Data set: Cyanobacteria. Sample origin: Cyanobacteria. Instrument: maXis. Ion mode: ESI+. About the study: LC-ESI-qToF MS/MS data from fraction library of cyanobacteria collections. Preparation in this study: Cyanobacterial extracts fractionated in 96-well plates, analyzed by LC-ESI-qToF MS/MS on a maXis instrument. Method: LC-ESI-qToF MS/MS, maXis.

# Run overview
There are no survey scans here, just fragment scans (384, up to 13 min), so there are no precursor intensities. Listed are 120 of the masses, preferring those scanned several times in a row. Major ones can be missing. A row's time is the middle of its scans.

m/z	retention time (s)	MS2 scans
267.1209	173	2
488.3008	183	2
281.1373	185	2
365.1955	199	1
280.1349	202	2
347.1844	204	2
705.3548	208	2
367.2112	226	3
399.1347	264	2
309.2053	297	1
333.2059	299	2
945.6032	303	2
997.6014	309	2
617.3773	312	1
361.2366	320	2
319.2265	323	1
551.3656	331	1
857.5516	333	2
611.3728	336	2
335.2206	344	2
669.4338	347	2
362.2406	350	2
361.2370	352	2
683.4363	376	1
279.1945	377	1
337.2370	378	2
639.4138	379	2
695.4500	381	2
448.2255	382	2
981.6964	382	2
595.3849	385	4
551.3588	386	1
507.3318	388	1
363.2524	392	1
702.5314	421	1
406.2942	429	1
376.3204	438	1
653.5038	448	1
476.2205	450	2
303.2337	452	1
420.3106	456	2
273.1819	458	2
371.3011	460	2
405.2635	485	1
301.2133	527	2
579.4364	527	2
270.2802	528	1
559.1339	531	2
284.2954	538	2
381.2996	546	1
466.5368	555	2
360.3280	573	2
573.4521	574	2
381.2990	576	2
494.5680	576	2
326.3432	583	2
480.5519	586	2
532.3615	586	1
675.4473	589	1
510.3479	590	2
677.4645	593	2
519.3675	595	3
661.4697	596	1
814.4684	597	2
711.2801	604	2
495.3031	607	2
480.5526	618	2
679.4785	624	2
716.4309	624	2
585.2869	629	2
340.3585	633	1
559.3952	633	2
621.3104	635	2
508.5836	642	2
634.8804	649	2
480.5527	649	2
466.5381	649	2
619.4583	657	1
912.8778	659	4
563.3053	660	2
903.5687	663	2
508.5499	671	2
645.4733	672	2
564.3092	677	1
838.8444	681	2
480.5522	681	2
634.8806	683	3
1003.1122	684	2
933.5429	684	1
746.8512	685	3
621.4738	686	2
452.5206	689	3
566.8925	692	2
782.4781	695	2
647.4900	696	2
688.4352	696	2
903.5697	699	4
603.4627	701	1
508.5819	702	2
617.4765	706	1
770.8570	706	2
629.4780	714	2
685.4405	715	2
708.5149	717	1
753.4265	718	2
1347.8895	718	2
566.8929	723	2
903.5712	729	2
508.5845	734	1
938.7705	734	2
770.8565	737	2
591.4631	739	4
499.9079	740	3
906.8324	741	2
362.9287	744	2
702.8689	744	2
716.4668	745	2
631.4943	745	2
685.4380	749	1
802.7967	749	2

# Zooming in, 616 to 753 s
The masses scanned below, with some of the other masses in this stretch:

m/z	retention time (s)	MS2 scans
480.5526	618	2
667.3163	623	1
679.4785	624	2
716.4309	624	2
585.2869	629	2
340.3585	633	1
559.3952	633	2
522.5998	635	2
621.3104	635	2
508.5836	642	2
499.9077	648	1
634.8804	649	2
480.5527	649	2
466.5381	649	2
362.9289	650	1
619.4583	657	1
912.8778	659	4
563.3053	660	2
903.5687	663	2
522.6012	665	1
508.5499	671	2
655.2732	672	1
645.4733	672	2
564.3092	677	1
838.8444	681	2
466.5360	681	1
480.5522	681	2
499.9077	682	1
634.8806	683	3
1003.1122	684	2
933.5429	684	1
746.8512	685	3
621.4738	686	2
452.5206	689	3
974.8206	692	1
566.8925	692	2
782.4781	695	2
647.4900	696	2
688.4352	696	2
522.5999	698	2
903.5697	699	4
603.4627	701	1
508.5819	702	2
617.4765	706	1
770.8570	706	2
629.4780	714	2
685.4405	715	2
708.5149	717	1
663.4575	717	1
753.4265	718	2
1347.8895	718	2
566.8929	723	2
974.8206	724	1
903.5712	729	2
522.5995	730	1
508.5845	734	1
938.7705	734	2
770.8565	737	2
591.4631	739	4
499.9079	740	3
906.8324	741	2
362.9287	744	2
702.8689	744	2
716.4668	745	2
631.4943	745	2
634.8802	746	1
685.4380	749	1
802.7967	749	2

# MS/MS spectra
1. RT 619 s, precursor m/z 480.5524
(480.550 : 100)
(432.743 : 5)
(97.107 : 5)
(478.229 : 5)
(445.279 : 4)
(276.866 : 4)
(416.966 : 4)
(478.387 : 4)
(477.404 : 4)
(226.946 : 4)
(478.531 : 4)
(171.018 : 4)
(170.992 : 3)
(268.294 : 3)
Best ion formula, uncertain: C33H70N+. A better scan would help confirm this.

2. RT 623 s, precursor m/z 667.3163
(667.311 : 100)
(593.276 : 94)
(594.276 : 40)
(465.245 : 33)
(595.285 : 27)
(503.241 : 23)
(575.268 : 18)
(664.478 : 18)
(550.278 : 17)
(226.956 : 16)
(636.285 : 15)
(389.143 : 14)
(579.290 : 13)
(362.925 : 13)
Likely formula C38H42N4O7 ([M+H]+, ion C38H43N4O7+). A better scan would help confirm this.
Possible structures for C38H42N4O7 [M+H]+ (probability): COC(=O)CCC1=C(C)c2cc3[nH]c(cc4nc(cc5[nH]c(cc1n2)c(C)c5CCC(=O)OC)C(CCC(=O)OC)=C4C)c(C)c3C(C)=O (0.16) | C=Cc1c2[nH]c(c1C)C=C1N=C(C(=C(O)C(=O)OC)C3=NC(=CC4=NC(=C2)C(C)=C4CC)C(C)=C3C(=O)OC)C(CCC(=O)OCC)C1C (0.04) | CCC1=C(C)C2=NC1=CC1=C(C)C3=C(O)C(C)(C(=O)OC)C(=C4NC(=CC5=NC(=C2)C(CC(=O)OC)=C5C)C(C)C4CCC(=O)OC)C3=N1 (0.03) | something else (0.77)
Annotated peaks: 550.278: C32H40NO7+ | 575.268: C35H35N4O4+ loss of C3H8O3 | 593.276: C35H37N4O5+ loss of C3H6O2 | 667.311: precursor

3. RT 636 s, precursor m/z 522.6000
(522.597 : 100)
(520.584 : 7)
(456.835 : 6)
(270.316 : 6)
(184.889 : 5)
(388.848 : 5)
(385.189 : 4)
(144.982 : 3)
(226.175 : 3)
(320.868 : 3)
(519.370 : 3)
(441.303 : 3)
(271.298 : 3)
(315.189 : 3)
Best ion formula, uncertain: C36H76N+. A better scan would help confirm this.

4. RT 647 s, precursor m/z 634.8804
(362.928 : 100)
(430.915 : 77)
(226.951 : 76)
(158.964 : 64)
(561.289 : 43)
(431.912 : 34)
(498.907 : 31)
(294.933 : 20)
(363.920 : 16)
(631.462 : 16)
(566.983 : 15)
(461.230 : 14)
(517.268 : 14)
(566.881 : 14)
Likely salt cluster ion. A better scan would help confirm this.

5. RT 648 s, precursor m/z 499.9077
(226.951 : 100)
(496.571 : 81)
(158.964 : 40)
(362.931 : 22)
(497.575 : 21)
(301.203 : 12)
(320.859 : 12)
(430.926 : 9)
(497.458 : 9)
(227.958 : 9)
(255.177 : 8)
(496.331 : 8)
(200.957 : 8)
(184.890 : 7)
Likely inorganic or metal-containing ion.

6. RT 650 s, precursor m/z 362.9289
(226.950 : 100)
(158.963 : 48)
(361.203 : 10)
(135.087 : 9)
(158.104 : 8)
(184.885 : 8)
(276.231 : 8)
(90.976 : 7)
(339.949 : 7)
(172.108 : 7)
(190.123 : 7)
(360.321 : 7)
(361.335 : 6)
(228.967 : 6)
Likely salt cluster ion.

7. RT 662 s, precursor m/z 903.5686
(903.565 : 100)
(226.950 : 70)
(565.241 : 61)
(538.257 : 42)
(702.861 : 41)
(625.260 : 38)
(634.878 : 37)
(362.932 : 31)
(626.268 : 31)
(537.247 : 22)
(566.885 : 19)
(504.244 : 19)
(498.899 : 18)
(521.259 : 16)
Likely formula C55H74N4O7 ([M+H]+, ion C55H75N4O7+). Likely class: Tetrapyrroles and derivatives. A better scan would help confirm this.
Possible structures for C55H74N4O7 [M+H]+ (probability): C=Cc1c(C)c2cc3nc(c4c5nc(cc6[nH]c(cc1[nH]2)c(C)c6CC)C(C)=C5C(=O)OC4(O)C(=O)OC)C(CCC(=O)OCC=C(C)CCCC(C)CCCC(C)CCCC(C)C)C3C (0.09) | CCC1=C(C)C2=NC1=CC1=C(C)C3=C(O)C(O)(C(=O)OC)C(=C4NC(=CC5=NC(=C2)C(C(C)=O)=C5C)C(C)C4CCC(=O)OCC=C(C)CCCC(C)CCCC(C)CCCC(C)C)C3=N1 (0.03) | something else (0.88)
Annotated peaks: 504.244: C29H34N3O5+ | 537.247: C32H33N4O4+ | 565.241: C33H33N4O5+ | 625.260: C35H37N4O7+ | 903.565: precursor

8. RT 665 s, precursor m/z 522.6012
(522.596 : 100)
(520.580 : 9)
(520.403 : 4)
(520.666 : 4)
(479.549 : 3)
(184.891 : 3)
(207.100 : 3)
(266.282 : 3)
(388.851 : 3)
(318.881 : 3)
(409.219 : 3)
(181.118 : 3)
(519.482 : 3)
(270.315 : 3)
Best ion formula, uncertain: C36H76N+. A better scan would help confirm this.

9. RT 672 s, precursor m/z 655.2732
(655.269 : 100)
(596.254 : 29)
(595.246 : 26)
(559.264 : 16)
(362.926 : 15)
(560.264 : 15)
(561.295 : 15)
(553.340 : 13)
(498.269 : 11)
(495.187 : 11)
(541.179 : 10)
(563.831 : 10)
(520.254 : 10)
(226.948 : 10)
Best ion formula, uncertain: C33H44NaO12+.

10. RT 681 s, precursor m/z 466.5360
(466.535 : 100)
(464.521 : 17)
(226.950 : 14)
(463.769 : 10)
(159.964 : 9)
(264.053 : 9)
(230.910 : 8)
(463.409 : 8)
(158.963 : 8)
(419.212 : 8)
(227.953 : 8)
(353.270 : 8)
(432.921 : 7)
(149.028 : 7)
Best ion formula, uncertain: C32H68N+. A better scan would help confirm this.

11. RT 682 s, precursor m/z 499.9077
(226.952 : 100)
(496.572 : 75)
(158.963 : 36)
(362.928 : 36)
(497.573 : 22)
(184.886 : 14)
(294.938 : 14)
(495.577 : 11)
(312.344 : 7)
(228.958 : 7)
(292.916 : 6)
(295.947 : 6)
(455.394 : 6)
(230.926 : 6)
Likely inorganic or metal-containing ion.

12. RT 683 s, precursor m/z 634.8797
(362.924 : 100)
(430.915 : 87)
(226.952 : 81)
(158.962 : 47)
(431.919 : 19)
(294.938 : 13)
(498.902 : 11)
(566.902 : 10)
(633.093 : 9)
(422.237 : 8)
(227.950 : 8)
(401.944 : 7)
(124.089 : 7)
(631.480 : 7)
Likely salt cluster ion.

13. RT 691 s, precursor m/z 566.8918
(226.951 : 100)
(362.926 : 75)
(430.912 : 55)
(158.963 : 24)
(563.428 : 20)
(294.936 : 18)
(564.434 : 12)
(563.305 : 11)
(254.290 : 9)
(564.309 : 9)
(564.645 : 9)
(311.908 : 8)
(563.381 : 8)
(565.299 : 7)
Likely salt cluster ion.

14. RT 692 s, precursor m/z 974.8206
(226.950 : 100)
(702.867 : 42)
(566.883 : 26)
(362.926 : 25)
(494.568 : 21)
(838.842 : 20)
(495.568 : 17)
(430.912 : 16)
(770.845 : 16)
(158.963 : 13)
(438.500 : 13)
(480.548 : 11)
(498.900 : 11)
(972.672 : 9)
Best ion formula, uncertain: C63H108NO6+. Much of the strong signal is not assigned to this ion.

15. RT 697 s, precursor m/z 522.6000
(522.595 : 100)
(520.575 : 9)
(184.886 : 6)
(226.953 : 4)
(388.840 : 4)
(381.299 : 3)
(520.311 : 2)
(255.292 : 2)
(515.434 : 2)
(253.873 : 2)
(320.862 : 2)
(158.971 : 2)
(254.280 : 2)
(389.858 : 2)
Best ion formula, uncertain: C36H76N+. A better scan would help confirm this.

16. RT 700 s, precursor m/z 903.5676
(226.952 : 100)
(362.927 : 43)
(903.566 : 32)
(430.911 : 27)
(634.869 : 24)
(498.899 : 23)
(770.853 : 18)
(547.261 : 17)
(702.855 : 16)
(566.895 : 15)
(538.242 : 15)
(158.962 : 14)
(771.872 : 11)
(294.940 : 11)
Best ion formula, uncertain: C55H75N4O7+. A better scan would help confirm this. Much of the strong signal is not assigned to this ion.

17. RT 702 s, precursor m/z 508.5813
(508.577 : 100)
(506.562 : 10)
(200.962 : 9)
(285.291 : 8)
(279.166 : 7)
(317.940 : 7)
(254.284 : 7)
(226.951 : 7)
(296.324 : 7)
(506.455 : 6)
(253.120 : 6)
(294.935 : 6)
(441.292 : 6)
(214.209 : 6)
Composition C35H74N+; not identified further. A better scan would help confirm this.

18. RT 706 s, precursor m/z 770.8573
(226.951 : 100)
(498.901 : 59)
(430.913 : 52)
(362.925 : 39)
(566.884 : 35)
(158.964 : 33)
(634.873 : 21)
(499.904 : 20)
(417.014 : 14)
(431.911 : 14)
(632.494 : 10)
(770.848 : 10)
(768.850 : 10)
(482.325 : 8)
Reads as salt cluster ion (C11H7O18F6Na10+).

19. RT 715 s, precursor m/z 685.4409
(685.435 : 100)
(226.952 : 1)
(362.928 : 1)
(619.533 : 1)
Composition C42H63NaO4P+; not identified further. Another ion of the same compound would help confirm this.

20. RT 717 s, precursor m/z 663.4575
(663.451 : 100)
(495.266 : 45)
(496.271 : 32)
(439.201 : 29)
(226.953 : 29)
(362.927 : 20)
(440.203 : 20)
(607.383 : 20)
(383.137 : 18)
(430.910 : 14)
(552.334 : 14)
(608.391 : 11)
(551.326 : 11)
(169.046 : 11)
Composition C42H64O4P+; not identified further.

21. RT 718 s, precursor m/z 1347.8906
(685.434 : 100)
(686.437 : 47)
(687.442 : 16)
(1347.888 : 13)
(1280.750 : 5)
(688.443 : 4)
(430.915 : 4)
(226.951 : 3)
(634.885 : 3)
Composition C84H126NaO8P2+; not identified further. Another ion of the same compound would help confirm this. Much of the strong signal is not assigned to this ion.

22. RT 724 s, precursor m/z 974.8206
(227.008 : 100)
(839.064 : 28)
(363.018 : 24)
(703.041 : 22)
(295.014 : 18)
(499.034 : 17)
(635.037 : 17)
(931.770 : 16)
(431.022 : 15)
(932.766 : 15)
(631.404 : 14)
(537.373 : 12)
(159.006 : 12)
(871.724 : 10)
Best ion formula, uncertain: C63H108NO6+. A better scan would help confirm this. Much of the strong signal is not assigned to this ion.

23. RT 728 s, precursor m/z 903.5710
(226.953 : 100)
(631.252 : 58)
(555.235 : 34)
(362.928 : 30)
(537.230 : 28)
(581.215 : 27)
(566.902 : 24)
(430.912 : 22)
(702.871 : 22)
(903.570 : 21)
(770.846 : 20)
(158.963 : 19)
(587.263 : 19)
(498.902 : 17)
Best ion formula, uncertain: C55H75N4O7+. A better scan would help confirm this. Much of the strong signal is not assigned to this ion.

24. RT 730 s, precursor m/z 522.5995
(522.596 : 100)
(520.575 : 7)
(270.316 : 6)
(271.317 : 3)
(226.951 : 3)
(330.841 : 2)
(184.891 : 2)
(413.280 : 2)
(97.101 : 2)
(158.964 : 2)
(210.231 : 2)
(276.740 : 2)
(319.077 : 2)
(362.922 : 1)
Best ion formula, uncertain: C36H76N+. A better scan would help confirm this.

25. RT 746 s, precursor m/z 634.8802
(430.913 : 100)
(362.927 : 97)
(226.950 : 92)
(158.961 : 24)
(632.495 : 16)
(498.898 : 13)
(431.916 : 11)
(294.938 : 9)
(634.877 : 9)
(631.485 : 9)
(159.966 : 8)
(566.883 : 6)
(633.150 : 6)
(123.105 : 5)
Likely salt cluster ion.

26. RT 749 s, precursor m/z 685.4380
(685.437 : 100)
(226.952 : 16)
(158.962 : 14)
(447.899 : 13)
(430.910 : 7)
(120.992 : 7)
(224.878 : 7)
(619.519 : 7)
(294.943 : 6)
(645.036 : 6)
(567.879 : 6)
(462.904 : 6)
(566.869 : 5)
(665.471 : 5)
Composition C42H63NaO4P+; not identified further. Another ion of the same compound would help confirm this.

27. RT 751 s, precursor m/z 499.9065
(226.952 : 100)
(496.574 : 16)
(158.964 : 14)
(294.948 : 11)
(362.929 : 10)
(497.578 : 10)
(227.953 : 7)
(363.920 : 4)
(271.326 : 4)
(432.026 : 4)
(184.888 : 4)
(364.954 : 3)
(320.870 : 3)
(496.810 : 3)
Likely inorganic or metal-containing ion. A better scan would help confirm this.

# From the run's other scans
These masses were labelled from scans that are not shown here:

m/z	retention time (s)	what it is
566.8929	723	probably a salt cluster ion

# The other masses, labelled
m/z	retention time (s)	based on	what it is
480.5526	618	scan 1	tentatively C33H70N+
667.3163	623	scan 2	probably C38H42N4O7 [M+H]+
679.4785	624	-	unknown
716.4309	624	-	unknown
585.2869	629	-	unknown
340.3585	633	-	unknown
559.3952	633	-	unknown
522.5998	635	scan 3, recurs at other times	tentatively C36H76N+ (perhaps background, or a peak's tail)
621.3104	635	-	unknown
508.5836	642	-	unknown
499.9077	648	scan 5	probably an inorganic or metal-containing ion
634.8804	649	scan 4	probably a salt cluster ion
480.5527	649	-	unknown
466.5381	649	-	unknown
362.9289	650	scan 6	probably a salt cluster ion
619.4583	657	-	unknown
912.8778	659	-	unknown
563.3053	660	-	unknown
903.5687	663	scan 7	probably C55H74N4O7 [M+H]+
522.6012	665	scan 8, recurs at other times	tentatively C36H76N+ (perhaps background, or a peak's tail)
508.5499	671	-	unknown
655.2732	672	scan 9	tentatively C33H44NaO12+
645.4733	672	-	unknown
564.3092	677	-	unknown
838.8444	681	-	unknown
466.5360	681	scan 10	tentatively C32H68N+
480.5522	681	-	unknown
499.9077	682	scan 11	probably an inorganic or metal-containing ion
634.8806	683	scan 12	probably a salt cluster ion
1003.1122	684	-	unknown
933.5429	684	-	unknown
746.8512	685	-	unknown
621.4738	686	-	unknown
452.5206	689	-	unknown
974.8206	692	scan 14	tentatively C63H108NO6+ (the spectrum may be mixed)
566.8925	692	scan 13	probably a salt cluster ion
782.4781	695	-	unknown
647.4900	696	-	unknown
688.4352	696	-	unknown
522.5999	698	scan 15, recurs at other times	tentatively C36H76N+ (perhaps background, or a peak's tail)
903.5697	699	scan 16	tentatively C55H75N4O7+ (the spectrum may be mixed)
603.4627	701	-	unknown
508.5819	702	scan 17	probably C35H74N+
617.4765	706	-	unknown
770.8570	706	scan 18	probably a salt cluster ion
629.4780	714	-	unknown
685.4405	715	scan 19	probably C42H63NaO4P+
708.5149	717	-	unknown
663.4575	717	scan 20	probably C42H64O4P+
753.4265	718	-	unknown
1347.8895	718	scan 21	probably C84H126NaO8P2+ (the spectrum may be mixed)
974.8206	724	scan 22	tentatively C63H108NO6+ (the spectrum may be mixed)
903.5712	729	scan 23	tentatively C55H75N4O7+ (the spectrum may be mixed)
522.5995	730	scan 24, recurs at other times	tentatively C36H76N+ (perhaps background, or a peak's tail)
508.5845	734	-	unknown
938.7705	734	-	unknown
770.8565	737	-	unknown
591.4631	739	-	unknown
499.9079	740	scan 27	probably an inorganic or metal-containing ion
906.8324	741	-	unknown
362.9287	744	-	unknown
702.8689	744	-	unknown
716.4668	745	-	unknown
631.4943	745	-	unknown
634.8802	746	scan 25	probably a salt cluster ion
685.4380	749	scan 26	probably C42H63NaO4P+
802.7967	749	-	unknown